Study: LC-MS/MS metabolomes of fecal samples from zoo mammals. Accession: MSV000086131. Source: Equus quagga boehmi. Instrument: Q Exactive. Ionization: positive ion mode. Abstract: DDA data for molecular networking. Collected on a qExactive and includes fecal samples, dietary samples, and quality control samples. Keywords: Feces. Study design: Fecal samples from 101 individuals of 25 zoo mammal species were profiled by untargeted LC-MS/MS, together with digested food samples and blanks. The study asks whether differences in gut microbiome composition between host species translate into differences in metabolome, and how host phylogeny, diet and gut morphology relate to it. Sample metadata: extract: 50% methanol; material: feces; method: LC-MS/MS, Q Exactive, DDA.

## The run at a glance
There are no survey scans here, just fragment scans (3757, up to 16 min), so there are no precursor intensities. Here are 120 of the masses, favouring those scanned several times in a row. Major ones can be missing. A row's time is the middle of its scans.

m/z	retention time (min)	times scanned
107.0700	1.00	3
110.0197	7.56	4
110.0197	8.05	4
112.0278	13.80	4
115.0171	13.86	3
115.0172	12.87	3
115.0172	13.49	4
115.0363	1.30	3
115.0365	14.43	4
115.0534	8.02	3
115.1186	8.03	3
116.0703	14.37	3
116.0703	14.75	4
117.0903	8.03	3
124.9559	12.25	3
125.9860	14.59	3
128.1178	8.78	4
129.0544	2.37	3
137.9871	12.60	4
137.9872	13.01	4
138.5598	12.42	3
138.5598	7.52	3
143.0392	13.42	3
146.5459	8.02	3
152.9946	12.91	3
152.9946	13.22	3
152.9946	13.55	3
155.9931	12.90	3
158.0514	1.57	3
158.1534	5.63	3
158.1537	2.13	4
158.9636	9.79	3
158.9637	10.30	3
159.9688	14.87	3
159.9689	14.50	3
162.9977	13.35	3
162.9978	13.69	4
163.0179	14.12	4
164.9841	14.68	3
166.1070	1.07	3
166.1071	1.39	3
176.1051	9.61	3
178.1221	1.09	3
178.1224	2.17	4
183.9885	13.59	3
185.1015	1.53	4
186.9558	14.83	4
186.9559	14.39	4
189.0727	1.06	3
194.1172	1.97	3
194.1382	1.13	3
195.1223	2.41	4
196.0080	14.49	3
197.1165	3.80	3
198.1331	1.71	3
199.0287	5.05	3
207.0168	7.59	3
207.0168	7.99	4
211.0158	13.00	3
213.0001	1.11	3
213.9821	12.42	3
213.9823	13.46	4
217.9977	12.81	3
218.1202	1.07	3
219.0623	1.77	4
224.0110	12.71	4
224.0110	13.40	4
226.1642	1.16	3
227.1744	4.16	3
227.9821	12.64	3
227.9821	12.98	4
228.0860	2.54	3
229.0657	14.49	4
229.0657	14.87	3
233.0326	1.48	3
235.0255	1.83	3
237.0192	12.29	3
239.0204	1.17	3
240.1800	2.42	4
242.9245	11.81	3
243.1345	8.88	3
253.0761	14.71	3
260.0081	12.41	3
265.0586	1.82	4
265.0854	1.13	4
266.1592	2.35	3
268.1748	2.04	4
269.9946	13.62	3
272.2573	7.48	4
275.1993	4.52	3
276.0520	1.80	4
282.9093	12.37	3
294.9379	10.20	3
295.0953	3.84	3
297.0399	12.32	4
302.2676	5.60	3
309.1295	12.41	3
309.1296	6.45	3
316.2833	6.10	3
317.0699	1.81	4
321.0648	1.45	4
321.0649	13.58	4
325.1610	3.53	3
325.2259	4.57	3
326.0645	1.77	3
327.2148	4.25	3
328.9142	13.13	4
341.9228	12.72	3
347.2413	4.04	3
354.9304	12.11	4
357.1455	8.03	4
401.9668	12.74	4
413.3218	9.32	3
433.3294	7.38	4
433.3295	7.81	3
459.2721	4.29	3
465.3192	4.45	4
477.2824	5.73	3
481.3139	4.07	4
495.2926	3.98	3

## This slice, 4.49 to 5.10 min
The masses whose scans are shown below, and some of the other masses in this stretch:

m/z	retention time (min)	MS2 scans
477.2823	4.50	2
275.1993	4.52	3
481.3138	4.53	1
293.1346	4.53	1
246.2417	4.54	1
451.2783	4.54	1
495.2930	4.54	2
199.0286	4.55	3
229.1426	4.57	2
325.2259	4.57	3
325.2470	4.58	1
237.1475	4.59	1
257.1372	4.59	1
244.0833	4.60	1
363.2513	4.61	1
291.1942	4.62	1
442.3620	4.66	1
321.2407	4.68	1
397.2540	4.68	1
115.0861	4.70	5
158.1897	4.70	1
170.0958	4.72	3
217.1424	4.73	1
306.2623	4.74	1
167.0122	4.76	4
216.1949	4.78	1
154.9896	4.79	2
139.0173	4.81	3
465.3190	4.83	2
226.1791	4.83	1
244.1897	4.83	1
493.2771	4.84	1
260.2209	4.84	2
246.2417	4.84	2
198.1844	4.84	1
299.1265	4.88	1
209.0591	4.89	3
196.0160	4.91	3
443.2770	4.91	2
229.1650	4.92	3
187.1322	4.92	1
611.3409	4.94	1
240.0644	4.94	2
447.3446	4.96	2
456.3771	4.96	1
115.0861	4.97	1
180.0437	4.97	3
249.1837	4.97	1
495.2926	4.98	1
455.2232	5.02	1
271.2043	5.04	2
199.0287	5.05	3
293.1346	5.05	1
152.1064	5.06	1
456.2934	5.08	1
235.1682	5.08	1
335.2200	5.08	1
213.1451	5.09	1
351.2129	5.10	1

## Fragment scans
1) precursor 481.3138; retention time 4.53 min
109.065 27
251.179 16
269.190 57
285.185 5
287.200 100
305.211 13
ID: Likely formula C27H44O7 ([M+H]+, ion C27H45O7+).
Peaks: 305.211 C19H29O3+; 287.200 C19H27O2+; 251.179 C19H23+; 109.065 C7H9O+

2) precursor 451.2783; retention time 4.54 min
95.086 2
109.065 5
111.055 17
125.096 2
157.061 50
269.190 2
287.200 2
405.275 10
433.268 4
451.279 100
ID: Composition C24H39N2O6+; not identified further.
Peaks: 451.279 C24H39N2O6+ precursor; 433.268 C24H37N2O5+; 405.275 C23H37N2O4+; 287.200 C19H27O2+; 269.190 C19H25O+; 157.061 C6H9N2O3+; 125.096 C8H13O+; 111.055 C5H7N2O+; 109.065 C7H9O+; 95.086 C7H11+

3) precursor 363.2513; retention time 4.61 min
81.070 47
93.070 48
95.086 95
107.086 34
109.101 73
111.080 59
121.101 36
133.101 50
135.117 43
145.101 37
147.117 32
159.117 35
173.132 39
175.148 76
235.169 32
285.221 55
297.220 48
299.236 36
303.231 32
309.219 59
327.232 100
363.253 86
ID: Composition C22H35O4+; not identified further.
Peaks: 363.253 C22H35O4+ precursor; 327.232 C22H31O2+; 303.231 C20H31O2+; 299.236 C21H31O+; 297.220 C21H29O+; 285.221 C20H29O+; 235.169 C15H23O2+; 175.148 C13H19+; 173.132 C13H17+; 159.117 C12H15+; 147.117 C11H15+; 145.101 C11H13+; 135.117 C10H15+; 133.101 C10H13+; 121.101 C9H13+; 111.080 C7H11O+; 109.101 C8H13+; 107.086 C8H11+; 95.086 C7H11+; 93.070 C7H9+; 81.070 C6H9+

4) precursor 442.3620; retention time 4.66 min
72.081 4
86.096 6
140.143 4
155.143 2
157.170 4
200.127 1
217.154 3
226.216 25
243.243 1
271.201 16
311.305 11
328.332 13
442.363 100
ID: Likely formula C24H47N3O4 ([M+H]+, ion C24H48N3O4+). Class: Fatty Acyls.
Chance of each structure for C24H47N3O4 [M+H]+: CCCCCCCCCC(=O)NCCCCNCCCCCNC(=O)CCCC(=O)O (in silico) (0.22); something else (0.78)
Peaks: 442.363 C24H48N3O4+ precursor; 328.332 C19H42N3O+; 311.305 C19H39N2O+; 271.201 C14H27N2O3+; 243.243 C14H31N2O+; 226.216 C14H28NO+; 217.154 C10H21N2O3+; 200.127 C10H18NO3+; 157.170 C9H21N2+; 155.143 C10H19O+; 140.143 C9H18N+; 86.096 C5H12N+; 72.081 C4H10N+

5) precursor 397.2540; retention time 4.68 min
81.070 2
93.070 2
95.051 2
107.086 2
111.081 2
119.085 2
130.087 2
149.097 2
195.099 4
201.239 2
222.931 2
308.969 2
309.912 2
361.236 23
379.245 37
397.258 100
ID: Mass differences fit H2O to 379.245. By mass alone: 130.087 C6H12NO2+, 119.085 C9H11+, 93.070 C7H9+. Formula candidates: C20H38NaO6+ 0.28.

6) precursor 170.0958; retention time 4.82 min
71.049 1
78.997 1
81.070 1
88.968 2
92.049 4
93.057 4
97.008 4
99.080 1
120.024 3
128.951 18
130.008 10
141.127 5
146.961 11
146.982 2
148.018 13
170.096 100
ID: Ion formula probably C12H12N+. Possibly formed in the source.

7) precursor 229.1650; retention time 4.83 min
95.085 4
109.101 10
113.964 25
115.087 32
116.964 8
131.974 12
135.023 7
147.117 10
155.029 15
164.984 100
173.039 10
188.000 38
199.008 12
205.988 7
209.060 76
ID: Composition C10H21N4O2+; not identified further. A better scan would help confirm this. Much of the strong signal is not assigned to this ion.

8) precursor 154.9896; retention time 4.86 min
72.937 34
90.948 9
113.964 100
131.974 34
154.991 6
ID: Likely inorganic or metal-containing ion.

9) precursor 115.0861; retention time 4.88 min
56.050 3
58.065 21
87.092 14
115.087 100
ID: Tentatively 1,3-Dimethyl-2-imidazolidinone, CN1CCN(C)C1=O (C5H10N2O, [M+H]+).
Chance of each structure for C5H10N2O [M+H]+: 1,3-Dimethyl-2-imidazolidinone, CN1CCN(C)C1=O (0.68); 1-methylpiperazin-2-one, CN1CCNCC1=O (0.07); something else (0.25)
Peaks: 115.087 C5H11N2O+ precursor; 87.092 C4H11N2+; 58.065 C3H8N+; 56.050 C3H6N+

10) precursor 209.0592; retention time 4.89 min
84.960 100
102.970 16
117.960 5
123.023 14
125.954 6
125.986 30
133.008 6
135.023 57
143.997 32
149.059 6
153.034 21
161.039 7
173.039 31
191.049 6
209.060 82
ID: Reads as calcium adduct ion (CaC8H13N2O2+). A better scan would help confirm this.

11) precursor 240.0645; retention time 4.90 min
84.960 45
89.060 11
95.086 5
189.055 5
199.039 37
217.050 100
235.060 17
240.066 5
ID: Reads as calcium adduct ion (CaC8H14N3O3+).

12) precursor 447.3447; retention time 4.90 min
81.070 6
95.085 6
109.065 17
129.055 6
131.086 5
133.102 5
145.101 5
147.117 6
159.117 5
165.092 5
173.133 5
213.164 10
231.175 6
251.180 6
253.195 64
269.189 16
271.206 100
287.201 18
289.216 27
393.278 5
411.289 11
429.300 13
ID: Ion formula probably C28H47O4+.
Peaks: 289.216 C19H29O2+; 287.201 C19H27O2+; 271.206 C19H27O+; 231.175 C16H23O+; 213.164 C16H21+; 173.133 C13H17+; 165.092 C10H13O2+; 159.117 C12H15+; 147.117 C11H15+; 145.101 C11H13+; 133.102 C10H13+; 131.086 C10H11+; 129.055 C6H9O3+; 109.065 C7H9O+; 95.085 C7H11+; 81.070 C6H9+

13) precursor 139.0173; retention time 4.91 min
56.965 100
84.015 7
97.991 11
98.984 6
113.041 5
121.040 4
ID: Reads as calcium adduct ion (CaC4H7N2O+).

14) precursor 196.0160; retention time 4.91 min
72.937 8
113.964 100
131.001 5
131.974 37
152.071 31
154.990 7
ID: Reads as iron adduct ion (FeC6H10N3O+).

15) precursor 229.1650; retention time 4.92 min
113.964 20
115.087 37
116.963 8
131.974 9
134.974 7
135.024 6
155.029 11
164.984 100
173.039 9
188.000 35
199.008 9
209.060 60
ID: Composition C10H21N4O2+; not identified further. A better scan would help confirm this. Much of the strong signal is not assigned to this ion.

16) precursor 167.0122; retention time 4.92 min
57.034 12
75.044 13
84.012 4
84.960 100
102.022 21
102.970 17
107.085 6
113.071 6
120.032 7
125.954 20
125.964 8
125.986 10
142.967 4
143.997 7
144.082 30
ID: Reads as calcium adduct ion (CaC5H7N2O2+).

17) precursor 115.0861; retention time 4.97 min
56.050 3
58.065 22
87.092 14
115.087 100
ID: Tentatively 1,3-Dimethyl-2-imidazolidinone, CN1CCN(C)C1=O (C5H10N2O, [M+H]+).
Chance of each structure for C5H10N2O [M+H]+: 1,3-Dimethyl-2-imidazolidinone, CN1CCN(C)C1=O (0.68); 1-methylpiperazin-2-one, CN1CCNCC1=O (0.07); something else (0.25)
Peaks: 115.087 C5H11N2O+ precursor; 87.092 C4H11N2+; 58.065 C3H8N+; 56.050 C3H6N+

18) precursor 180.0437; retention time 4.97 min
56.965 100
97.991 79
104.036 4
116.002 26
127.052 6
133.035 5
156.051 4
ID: Reads as calcium adduct ion (CaC6H10N3O+).

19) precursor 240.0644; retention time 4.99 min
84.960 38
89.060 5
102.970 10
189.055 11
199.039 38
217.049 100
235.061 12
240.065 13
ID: Reads as calcium adduct ion (CaC8H14N3O3+).

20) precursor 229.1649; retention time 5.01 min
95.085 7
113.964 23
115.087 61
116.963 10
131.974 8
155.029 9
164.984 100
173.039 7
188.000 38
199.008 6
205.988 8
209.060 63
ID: Composition C10H21N4O2+; not identified further. A better scan would help confirm this. Much of the strong signal is not assigned to this ion.

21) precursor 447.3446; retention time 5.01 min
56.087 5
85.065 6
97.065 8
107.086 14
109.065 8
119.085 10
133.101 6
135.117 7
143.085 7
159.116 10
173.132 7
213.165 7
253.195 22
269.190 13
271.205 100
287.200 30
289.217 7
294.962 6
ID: Ion formula probably C28H47O4+.
Peaks: 289.217 C19H29O2+; 287.200 C19H27O2+; 271.205 C19H27O+; 173.132 C13H17+; 159.116 C12H15+; 143.085 C11H11+; 135.117 C10H15+; 133.101 C10H13+; 119.085 C9H11+; 109.065 C7H9O+; 107.086 C8H11+; 97.065 C6H9O+; 85.065 C5H9O+

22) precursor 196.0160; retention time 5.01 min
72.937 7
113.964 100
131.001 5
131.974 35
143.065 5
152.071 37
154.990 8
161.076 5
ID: Reads as iron adduct ion (FeC6H10N3O+).

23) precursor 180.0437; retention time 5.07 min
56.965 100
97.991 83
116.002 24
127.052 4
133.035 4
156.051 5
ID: Reads as calcium adduct ion (CaC6H10N3O+).

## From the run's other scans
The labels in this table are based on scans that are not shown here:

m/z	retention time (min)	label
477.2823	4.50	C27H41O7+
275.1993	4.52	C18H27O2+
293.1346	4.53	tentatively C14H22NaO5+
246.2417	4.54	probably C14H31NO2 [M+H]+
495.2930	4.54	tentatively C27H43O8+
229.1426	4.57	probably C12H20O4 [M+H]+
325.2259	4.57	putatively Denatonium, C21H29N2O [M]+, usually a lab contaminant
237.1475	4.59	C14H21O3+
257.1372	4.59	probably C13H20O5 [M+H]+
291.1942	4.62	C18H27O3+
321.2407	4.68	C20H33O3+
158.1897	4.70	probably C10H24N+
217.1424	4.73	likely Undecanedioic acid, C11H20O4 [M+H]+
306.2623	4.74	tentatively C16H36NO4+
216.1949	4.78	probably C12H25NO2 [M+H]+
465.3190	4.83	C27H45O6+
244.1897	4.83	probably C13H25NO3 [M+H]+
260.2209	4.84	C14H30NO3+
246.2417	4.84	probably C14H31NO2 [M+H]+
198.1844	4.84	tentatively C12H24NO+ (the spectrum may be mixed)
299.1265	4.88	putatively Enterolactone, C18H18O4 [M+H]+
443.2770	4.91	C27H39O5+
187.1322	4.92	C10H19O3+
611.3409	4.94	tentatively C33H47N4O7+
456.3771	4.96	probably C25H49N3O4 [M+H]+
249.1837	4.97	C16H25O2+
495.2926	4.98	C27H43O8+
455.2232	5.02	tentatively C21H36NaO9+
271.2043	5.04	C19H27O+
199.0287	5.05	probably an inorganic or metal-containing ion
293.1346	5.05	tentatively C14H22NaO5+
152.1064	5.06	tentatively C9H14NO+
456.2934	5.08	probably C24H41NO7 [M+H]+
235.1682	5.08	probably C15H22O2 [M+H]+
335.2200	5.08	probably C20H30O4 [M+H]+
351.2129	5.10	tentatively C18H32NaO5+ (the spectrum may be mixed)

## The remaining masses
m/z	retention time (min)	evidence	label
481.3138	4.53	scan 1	probably C27H44O7 [M+H]+
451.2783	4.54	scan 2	C24H39N2O6+
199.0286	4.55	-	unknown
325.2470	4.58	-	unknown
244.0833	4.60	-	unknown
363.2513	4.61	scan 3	C22H35O4+
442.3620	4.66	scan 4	probably C24H47N3O4 [M+H]+
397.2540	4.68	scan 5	unknown
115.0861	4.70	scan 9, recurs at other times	tentatively 1,3-Dimethyl-2-imidazolidinone, C5H10N2O [M+H]+ (perhaps background, or a peak's tail)
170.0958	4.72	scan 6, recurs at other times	tentatively C12H12N+ (perhaps background, or a peak's tail)
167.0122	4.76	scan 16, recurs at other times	probably a calcium adduct ion (perhaps background, or a peak's tail)
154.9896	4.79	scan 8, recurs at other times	probably an inorganic or metal-containing ion (perhaps background, or a peak's tail)
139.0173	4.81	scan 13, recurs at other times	probably a calcium adduct ion (perhaps background, or a peak's tail)
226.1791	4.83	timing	probably [M+H-H2O]+ of the molecule that gives 244.1897 (C13H25NO3)
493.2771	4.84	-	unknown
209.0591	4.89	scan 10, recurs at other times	probably a calcium adduct ion (perhaps background, or a peak's tail)
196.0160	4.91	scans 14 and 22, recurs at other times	probably an iron adduct ion (perhaps background, or a peak's tail)
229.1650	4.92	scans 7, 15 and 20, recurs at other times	probably C10H21N4O2+ (the spectrum may be mixed) (perhaps background, or a peak's tail)
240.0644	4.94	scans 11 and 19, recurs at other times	probably a calcium adduct ion (perhaps background, or a peak's tail)
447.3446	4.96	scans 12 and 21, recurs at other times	tentatively C28H47O4+ (perhaps background, or a peak's tail)
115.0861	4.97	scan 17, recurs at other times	tentatively 1,3-Dimethyl-2-imidazolidinone, C5H10N2O [M+H]+ (perhaps background, or a peak's tail)
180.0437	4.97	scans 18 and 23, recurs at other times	probably a calcium adduct ion (perhaps background, or a peak's tail)
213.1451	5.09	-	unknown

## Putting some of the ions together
- At 4.83 min, 2 masses probably come from one molecule, C13H25NO3: 244.1897 [M+H]+ and 226.1791 [M+H-H2O]+.